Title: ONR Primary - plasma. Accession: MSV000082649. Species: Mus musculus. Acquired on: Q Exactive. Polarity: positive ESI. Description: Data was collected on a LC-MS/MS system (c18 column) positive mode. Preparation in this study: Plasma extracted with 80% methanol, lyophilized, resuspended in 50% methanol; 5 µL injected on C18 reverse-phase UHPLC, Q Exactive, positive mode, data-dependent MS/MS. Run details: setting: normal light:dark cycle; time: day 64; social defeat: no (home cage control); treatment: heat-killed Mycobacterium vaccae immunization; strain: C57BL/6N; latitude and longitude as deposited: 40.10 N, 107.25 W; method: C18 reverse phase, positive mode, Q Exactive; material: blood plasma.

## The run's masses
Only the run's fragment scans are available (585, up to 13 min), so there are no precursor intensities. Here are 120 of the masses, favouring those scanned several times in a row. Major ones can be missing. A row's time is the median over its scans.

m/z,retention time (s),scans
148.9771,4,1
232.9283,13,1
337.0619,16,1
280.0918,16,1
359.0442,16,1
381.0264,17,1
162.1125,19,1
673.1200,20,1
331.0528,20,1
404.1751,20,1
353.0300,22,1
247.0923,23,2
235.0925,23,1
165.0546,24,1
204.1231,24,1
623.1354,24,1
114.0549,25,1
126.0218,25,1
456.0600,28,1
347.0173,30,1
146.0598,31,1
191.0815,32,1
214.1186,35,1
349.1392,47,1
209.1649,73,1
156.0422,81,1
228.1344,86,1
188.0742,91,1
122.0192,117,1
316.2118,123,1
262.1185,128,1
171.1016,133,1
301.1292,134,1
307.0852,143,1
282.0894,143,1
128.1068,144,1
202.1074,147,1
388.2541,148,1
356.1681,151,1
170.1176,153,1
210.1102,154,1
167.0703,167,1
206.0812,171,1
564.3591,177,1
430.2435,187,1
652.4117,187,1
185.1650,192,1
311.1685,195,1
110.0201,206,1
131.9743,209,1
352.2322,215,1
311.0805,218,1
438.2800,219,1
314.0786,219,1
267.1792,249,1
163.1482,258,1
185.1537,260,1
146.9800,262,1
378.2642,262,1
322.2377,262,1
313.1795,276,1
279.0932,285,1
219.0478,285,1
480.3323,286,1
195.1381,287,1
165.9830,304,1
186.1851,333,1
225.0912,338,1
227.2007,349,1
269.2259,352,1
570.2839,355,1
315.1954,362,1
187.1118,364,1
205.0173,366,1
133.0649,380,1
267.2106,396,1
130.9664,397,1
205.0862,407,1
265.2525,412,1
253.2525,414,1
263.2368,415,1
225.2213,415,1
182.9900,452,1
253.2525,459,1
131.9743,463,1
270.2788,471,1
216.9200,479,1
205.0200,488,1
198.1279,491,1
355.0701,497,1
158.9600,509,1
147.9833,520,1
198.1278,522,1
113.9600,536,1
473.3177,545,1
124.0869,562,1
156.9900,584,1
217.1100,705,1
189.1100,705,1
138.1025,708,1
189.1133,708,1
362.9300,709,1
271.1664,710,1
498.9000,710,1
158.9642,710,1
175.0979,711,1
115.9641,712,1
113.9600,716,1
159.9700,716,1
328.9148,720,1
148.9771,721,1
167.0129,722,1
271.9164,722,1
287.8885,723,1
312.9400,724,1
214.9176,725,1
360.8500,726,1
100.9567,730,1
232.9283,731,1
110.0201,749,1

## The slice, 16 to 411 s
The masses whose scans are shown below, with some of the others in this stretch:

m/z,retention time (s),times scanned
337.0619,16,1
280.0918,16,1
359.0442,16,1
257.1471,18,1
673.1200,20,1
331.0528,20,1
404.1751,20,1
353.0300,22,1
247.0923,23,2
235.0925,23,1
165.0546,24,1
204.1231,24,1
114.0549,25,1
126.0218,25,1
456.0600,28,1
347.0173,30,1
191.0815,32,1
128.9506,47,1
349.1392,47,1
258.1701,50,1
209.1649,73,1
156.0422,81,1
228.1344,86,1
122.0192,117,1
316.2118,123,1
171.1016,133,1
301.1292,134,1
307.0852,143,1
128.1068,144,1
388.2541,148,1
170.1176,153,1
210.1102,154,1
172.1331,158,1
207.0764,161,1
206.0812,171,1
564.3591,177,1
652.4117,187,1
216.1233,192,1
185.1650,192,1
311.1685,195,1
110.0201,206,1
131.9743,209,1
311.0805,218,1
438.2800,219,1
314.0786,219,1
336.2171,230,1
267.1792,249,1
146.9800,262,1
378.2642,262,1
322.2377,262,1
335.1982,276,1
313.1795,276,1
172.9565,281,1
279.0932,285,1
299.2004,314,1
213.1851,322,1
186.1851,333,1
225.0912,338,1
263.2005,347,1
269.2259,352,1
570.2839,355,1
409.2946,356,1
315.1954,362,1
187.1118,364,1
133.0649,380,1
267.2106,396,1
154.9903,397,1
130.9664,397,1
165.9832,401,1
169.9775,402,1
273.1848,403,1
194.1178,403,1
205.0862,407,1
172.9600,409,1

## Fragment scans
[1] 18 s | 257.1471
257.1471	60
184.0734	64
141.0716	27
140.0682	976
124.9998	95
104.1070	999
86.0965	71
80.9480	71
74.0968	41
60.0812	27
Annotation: Ion formula C10H22N2NaO4+; adduct and structure open. (p = 0.93). Likely class: Carboxylic acids and derivatives.
Assigned peaks: m/z 74.0968 C4H12N+ loss of C6H10NNaO4; m/z 86.0965 C5H12N+ loss of C5H10NNaO4; m/z 104.1070 C5H14NO+ loss of C5H8NNaO3; m/z 140.0682 C5H11NNaO2+ loss of C5H11NO2; m/z 257.1471 precursor

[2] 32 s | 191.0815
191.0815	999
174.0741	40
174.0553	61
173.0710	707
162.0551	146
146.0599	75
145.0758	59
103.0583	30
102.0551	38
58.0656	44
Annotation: Ion formula C10H11N2O2+; adduct and structure open. (p = 1.00).
Assigned peaks: m/z 102.0551 C4H8NO2+ loss of C6H3N; m/z 145.0758 C9H9N2+ loss of CH2O2; m/z 146.0599 C9H8NO+ loss of CH3NO; m/z 162.0551 C9H8NO2+ loss of CH3N; m/z 173.0710 C10H9N2O+ loss of H2O; m/z 174.0553 C10H8NO2+ loss of NH3; m/z 191.0815 precursor

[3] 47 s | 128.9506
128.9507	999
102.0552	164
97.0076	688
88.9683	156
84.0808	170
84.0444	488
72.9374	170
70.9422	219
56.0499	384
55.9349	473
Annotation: Likely inorganic or metal-containing ion. A better scan would help confirm this. (p = 0.78)

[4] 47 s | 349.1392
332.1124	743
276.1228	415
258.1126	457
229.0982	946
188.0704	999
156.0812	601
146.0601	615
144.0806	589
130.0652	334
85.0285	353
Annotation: Likely formula C17H20N2O6 ([M+H]+, ion C17H21N2O6+). (p = 0.83).
Assigned peaks: m/z 85.0285 C4H5O2+; m/z 130.0652 C9H8N+; m/z 144.0806 C10H10N+; m/z 146.0601 C9H8NO+; m/z 156.0812 C11H10N+ loss of C6H11NO6; m/z 188.0704 C11H10NO2+ loss of C6H11NO4; m/z 258.1126 C15H16NO3+ loss of C2H5NO3; m/z 276.1228 C15H18NO4+ loss of C2H3NO2; m/z 332.1124 C17H18NO6+ loss of NH3

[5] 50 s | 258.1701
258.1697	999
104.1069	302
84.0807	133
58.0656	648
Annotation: Likely formula C13H23NO4 ([M+H]+, ion C13H24NO4+). (p = 0.90).
Assigned peaks: m/z 58.0656 C3H8N+; m/z 84.0807 C5H10N+ loss of C8H14O4; m/z 104.1069 C5H14NO+ loss of C8H10O3; m/z 258.1697 precursor

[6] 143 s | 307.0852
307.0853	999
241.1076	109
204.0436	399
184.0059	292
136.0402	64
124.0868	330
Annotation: Likely formula C13H14N4O3S ([M+H]+, ion C13H15N4O3S+). (p = 0.97). Likely class: Benzene and substituted derivatives.
Assigned peaks: m/z 124.0868 C6H10N3+ loss of C7H5NO3S; m/z 136.0402 C7H6NO2+ loss of C6H9N3OS; m/z 184.0059 C7H6NO3S+ loss of C6H9N3; m/z 204.0436 C6H10N3O3S+ loss of C7H5N; m/z 241.1076 C13H13N4O+ loss of H2O2S; m/z 307.0853 precursor
Possible structures for C13H14N4O3S [M+H]+ (probability): Cc1cc(C)nc(NS(=O)(=O)c2ccc(NC=O)cc2)n1, p=0.45; formylsulfamethin, Cc1cc(NS(=O)(=O)c2ccc(NC=O)cc2)nc(C)n1, p=0.11; C=Nc1ccc(S(=O)(=O)Nc2nc(C)cc(C)n2)cc1O (in silico), p=0.03; other, p=0.41

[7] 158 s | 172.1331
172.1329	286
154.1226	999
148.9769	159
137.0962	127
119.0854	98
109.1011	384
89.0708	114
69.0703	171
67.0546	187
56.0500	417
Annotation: Tentative: gabapentin (C9H17NO2, [M+H]+), NCC1(CC(=O)O)CCCCC1, or a close isomer. Belongs to Organic acids and derivatives > Carboxylic acids and derivatives.
Assigned peaks: m/z 67.0546 C5H7+ loss of C4H11NO2; m/z 109.1011 C8H13+ loss of CH5NO2; m/z 119.0854 C9H11+ loss of 2 H2O + NH3; m/z 137.0962 C9H13O+ loss of H2O + NH3; m/z 154.1226 C9H16NO+ loss of H2O; m/z 172.1329 precursor

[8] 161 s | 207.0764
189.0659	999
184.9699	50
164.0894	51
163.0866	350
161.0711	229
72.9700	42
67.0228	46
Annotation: Likely formula C10H10N2O3 ([M+H]+, ion C10H11N2O3+). (p = 0.90).
Assigned peaks: m/z 161.0711 C9H9N2O+ loss of CH2O2; m/z 163.0866 C9H11N2O+ loss of CO2; m/z 189.0659 C10H9N2O2+ loss of H2O

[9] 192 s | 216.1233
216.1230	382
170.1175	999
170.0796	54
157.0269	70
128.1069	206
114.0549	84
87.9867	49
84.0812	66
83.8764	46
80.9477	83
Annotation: Likely formula C10H17NO4 ([M+H]+, ion C10H18NO4+). (p = 0.94). Likely class: Carboxylic acids and derivatives.
Assigned peaks: m/z 84.0812 C5H10N+ loss of C5H8O4; m/z 114.0549 C5H8NO2+ loss of C5H10O2; m/z 128.1069 C7H14NO+ loss of C3H4O3; m/z 170.1175 C9H16NO2+ loss of CH2O2; m/z 216.1230 precursor

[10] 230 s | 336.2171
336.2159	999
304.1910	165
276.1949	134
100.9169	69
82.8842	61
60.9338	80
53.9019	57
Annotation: Tentative composition C19H30NO4+. (p = 0.87).
Assigned peaks: m/z 276.1949 C17H26NO2+ loss of C2H4O2; m/z 304.1910 C18H26NO3+ loss of CH4O; m/z 336.2159 precursor
Possible structures for C19H29NO4 [M+H]+ (probability): CCCC(=O)C1=C(N2CCCCC2)CC(C)(C)C(C(=O)OC)C1=O, p=0.09; methyl 12-(4-hydroxyanilino)-12-oxododecanoate, COC(=O)CCCCCCCCCCC(=O)Nc1ccc(O)cc1, p=0.06; other, p=0.85

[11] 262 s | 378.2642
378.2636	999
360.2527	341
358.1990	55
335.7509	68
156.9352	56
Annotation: Ion formula C22H36NO4+; adduct and structure open. (p = 0.93).
Assigned peaks: m/z 360.2527 C22H34NO3+ loss of H2O; m/z 378.2636 precursor
Possible structures for C22H35NO4 [M+H]+ (probability): CCN1CC2(C)CCC(O)C34C1C(CC23)C12CCC(CC14)C(O)(CO)C2O, p=0.11; CCN1CC2(C)C(O)CCC34C1C(CC23)C12CCC(CC41)C(O)(CO)C2O, p=0.03; other, p=0.86

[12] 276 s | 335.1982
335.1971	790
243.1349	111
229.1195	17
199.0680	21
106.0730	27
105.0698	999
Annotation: Likely formula C19H22N6 ([M+H]+, ion C19H23N6+). (p = 0.98).
Assigned peaks: m/z 105.0698 C8H9+; m/z 243.1349 C12H15N6+ loss of C7H8; m/z 335.1971 precursor
Possible structures for C19H22N6 [M+H]+ (probability): 2-N,4-N-bis(2-phenylethyl)-1,3,5-triazine-2,4,6-triamine, Nc1nc(NCCc2ccccc2)nc(NCCc2ccccc2)n1, p=0.05; Cc1ccccc1CNc1nc(N)nc(NCc2ccccc2C)n1 (in silico), p=0.05; Cc1ccc(CNc2nc(N)nc(NCc3ccc(C)cc3)n2)cc1 (in silico), p=0.03; other, p=0.87

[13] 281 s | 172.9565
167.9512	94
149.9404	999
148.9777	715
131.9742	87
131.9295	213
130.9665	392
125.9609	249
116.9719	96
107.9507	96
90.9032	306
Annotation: Likely inorganic or metal-containing ion. (p = 0.80)

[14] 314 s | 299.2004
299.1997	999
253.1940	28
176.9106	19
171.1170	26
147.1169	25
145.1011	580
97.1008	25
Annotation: Ion formula C20H27O2+; adduct and structure open. (p = 1.00).
Assigned peaks: m/z 97.1008 C7H13+; m/z 145.1011 C11H13+ loss of C9H14O2; m/z 147.1169 C11H15+ loss of C9H12O2; m/z 171.1170 C13H15+ loss of C7H12O2; m/z 299.1997 precursor

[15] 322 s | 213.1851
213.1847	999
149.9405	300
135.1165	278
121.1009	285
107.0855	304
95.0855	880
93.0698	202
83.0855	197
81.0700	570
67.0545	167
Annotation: Likely formula C13H24O2 ([M+H]+, ion C13H25O2+). (p = 0.90).
Assigned peaks: m/z 67.0545 C5H7+ loss of C8H18O2; m/z 81.0700 C6H9+ loss of C7H16O2; m/z 83.0855 C6H11+ loss of C7H14O2; m/z 93.0698 C7H9+; m/z 95.0855 C7H11+ loss of C6H14O2; m/z 107.0855 C8H11+; m/z 135.1165 C10H15+; m/z 213.1847 precursor

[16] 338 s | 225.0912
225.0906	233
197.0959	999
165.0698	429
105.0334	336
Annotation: Ion formula C15H13O2+; adduct and structure open. (p = 1.00).
Assigned peaks: m/z 105.0334 C7H5O+ loss of C8H8O; m/z 165.0698 C13H9+ loss of C2H4O2; m/z 197.0959 C14H13O+ loss of CO; m/z 225.0906 precursor
Possible structures for C15H14O3 [M+H-H2O]+ (probability): methyl 2-hydroxy-2,2-diphenylacetate, COC(=O)C(O)(c1ccccc1)c1ccccc1, p=0.49; other, p=0.51

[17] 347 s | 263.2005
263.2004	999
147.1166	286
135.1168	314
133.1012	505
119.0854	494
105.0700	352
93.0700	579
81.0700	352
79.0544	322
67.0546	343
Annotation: Ion formula C17H27O2+; adduct and structure open. (p = 1.00).
Assigned peaks: m/z 67.0546 C5H7+ loss of C12H20O2; m/z 79.0544 C6H7+ loss of C11H20O2; m/z 81.0700 C6H9+ loss of C11H18O2; m/z 93.0700 C7H9+ loss of C10H18O2; m/z 105.0700 C8H9+ loss of C9H18O2; m/z 119.0854 C9H11+ loss of C8H16O2; m/z 133.1012 C10H13+ loss of C7H14O2; m/z 135.1168 C10H15+ loss of C7H12O2; m/z 147.1166 C11H15+ loss of C6H12O2; m/z 263.2004 precursor

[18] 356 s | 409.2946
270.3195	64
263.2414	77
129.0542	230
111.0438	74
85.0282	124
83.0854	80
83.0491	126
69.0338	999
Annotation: Formula only (level 4): C24H40O5, [M+H]+.
Assigned peaks: m/z 69.0338 C4H5O+; m/z 83.0491 C5H7O+; m/z 83.0854 C6H11+; m/z 85.0282 C4H5O2+; m/z 111.0438 C6H7O2+; m/z 129.0542 C6H9O3+

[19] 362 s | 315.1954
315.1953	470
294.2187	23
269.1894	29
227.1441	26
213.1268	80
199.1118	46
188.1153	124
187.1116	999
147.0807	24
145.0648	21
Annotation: Level 2: 1,4a-dimethyl-9-oxo-7-propan-2-yl-3,4,10,10a-tetrahydro-2H-phenanthrene-1-carboxylic acid | C20H26O3 | [M+H]+ | CC(C)c1ccc2c(c1)C(=O)CC1C(C)(C(=O)O)CCCC21C. Compound class: Prenol lipids.
Assigned peaks: m/z 145.0648 C10H9O+ loss of C10H18O2; m/z 147.0807 C10H11O+ loss of C10H16O2; m/z 187.1116 C13H15O+ loss of C7H12O2; m/z 199.1118 C14H15O+ loss of C6H12O2; m/z 213.1268 C15H17O+ loss of C5H10O2; m/z 269.1894 C19H25O+ loss of CH2O2; m/z 315.1953 precursor

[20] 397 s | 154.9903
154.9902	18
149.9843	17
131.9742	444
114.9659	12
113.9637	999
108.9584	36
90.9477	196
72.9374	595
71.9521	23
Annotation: Likely inorganic or metal-containing ion. (p = 0.80)

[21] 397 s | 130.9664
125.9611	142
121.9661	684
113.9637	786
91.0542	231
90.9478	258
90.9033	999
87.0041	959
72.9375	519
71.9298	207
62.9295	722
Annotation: Likely inorganic or metal-containing ion. (p = 0.80)

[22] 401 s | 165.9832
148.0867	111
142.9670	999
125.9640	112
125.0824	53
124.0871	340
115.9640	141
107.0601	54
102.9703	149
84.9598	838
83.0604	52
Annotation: Likely inorganic or metal-containing ion. (p = 0.80)

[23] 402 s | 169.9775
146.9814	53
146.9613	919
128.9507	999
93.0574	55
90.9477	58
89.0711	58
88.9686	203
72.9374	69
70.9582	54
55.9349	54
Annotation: Likely inorganic or metal-containing ion. (p = 0.80)

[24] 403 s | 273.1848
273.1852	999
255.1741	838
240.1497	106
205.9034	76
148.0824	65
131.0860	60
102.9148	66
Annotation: [M+H]+ of C18H24O2; a weak lead is Galaxolidone, CC1COC(=O)c2cc3c(cc21)C(C)(C)C(C)C3(C)C or something close to it. (p = 0.59).
Assigned peaks: m/z 131.0860 C10H11+ loss of C8H14O2; m/z 255.1741 C18H23O+ loss of H2O; m/z 273.1852 precursor
Possible structures for C18H24O2 [M+H]+ (probability): Galaxolidone, CC1COC(=O)c2cc3c(cc21)C(C)(C)C(C)C3(C)C, p=0.50; CC12CCC3C4CCC(=O)C5C(CC3C1CCC2=O)C45, p=0.04; other, p=0.46

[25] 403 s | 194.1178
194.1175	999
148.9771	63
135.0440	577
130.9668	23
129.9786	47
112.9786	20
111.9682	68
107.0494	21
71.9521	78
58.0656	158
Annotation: Tentatively (4-carboxyphenyl)methyl-trimethylazanium, C[N+](C)(C)Cc1ccc(C(=O)O)cc1 (C11H16NO2, [M]+). (p = 0.52).
Assigned peaks: m/z 58.0656 C3H8N+ loss of C8H8O2; m/z 135.0440 C8H7O2+ loss of C3H9N; m/z 194.1175 precursor
Possible structures for C11H16NO2 [M]+ (probability): (4-carboxyphenyl)methyl-trimethylazanium, C[N+](C)(C)Cc1ccc(C(=O)O)cc1, p=0.52; other, p=0.48

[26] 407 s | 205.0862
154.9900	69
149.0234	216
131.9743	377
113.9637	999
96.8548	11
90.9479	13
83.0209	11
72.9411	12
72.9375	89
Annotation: Tentative composition C12H13O3+. This spectrum alone may not be enough to confirm it. Some main peaks are unassigned, so the spectrum may be mixed.

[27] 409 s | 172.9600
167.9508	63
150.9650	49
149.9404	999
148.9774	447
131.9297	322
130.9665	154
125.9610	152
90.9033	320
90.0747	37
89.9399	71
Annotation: Likely inorganic or metal-containing ion. (p = 0.80)

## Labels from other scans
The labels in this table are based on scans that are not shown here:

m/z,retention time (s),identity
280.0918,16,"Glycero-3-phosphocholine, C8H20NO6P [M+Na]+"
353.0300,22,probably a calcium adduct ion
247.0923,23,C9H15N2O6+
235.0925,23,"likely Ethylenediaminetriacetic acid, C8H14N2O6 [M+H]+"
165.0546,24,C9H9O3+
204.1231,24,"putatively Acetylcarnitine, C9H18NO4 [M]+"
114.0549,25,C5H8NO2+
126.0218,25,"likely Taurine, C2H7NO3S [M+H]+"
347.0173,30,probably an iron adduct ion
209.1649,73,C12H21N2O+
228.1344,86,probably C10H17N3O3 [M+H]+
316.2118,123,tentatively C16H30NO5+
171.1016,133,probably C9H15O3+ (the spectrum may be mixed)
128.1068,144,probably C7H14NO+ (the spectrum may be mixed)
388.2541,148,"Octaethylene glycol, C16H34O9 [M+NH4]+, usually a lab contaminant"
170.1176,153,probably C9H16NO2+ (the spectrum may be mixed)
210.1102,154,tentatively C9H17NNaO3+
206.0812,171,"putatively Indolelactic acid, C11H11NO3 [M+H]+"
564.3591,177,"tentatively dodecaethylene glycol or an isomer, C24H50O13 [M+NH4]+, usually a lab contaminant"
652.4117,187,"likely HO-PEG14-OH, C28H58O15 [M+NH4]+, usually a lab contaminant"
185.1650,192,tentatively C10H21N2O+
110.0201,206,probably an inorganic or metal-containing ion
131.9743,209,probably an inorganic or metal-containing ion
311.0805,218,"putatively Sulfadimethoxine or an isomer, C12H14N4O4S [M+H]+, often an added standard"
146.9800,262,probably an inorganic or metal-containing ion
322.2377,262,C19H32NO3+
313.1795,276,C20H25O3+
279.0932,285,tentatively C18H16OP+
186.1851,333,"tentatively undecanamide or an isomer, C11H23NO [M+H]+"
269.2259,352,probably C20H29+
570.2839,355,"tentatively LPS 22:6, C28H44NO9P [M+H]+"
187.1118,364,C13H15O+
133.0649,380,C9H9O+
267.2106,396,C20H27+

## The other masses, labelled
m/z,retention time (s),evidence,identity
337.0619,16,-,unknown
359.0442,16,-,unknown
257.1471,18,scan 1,C10H22N2NaO4+
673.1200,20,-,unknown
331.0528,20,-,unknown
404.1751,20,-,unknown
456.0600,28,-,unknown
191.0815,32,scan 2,C10H11N2O2+
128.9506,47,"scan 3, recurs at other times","probably an inorganic or metal-containing ion (perhaps background, or a peak's tail)"
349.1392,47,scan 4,probably C17H20N2O6 [M+H]+
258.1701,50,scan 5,probably C13H23NO4 [M+H]+
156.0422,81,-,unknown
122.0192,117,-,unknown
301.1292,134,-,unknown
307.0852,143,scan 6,probably C13H14N4O3S [M+H]+
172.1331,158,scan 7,"tentatively gabapentin or an isomer, C9H17NO2 [M+H]+"
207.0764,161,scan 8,probably C10H10N2O3 [M+H]+
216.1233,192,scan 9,probably C10H17NO4 [M+H]+
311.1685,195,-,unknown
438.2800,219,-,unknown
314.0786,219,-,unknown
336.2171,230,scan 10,tentatively C19H30NO4+
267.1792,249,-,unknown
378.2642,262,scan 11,C22H36NO4+
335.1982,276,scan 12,probably C19H22N6 [M+H]+
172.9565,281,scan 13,probably an inorganic or metal-containing ion
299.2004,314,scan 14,C20H27O2+
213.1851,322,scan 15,probably C13H24O2 [M+H]+
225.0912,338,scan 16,C15H13O2+
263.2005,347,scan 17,C17H27O2+
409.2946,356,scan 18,probably C24H40O5 [M+H]+
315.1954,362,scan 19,"putatively 1,4a-dimethyl-9-oxo-7-propan-2-yl-3,4,10,10a-tetrahydro-2H-phenanthrene-1-carboxylic acid, C20H26O3 [M+H]+"
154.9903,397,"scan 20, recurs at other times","probably an inorganic or metal-containing ion (perhaps background, or a peak's tail)"
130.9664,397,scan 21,probably an inorganic or metal-containing ion
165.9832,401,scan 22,probably an inorganic or metal-containing ion
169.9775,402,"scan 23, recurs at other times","probably an inorganic or metal-containing ion (perhaps background, or a peak's tail)"
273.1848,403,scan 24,"tentatively Galaxolidone or an isomer, C18H24O2 [M+H]+, usually a lab contaminant"
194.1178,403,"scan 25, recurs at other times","tentatively (4-carboxyphenyl)methyl-trimethylazanium, C11H16NO2 [M]+, usually a lab contaminant (perhaps background, or a peak's tail)"
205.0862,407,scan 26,tentatively C12H13O3+ (the spectrum may be mixed)
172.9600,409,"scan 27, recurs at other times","probably an inorganic or metal-containing ion (perhaps background, or a peak's tail)"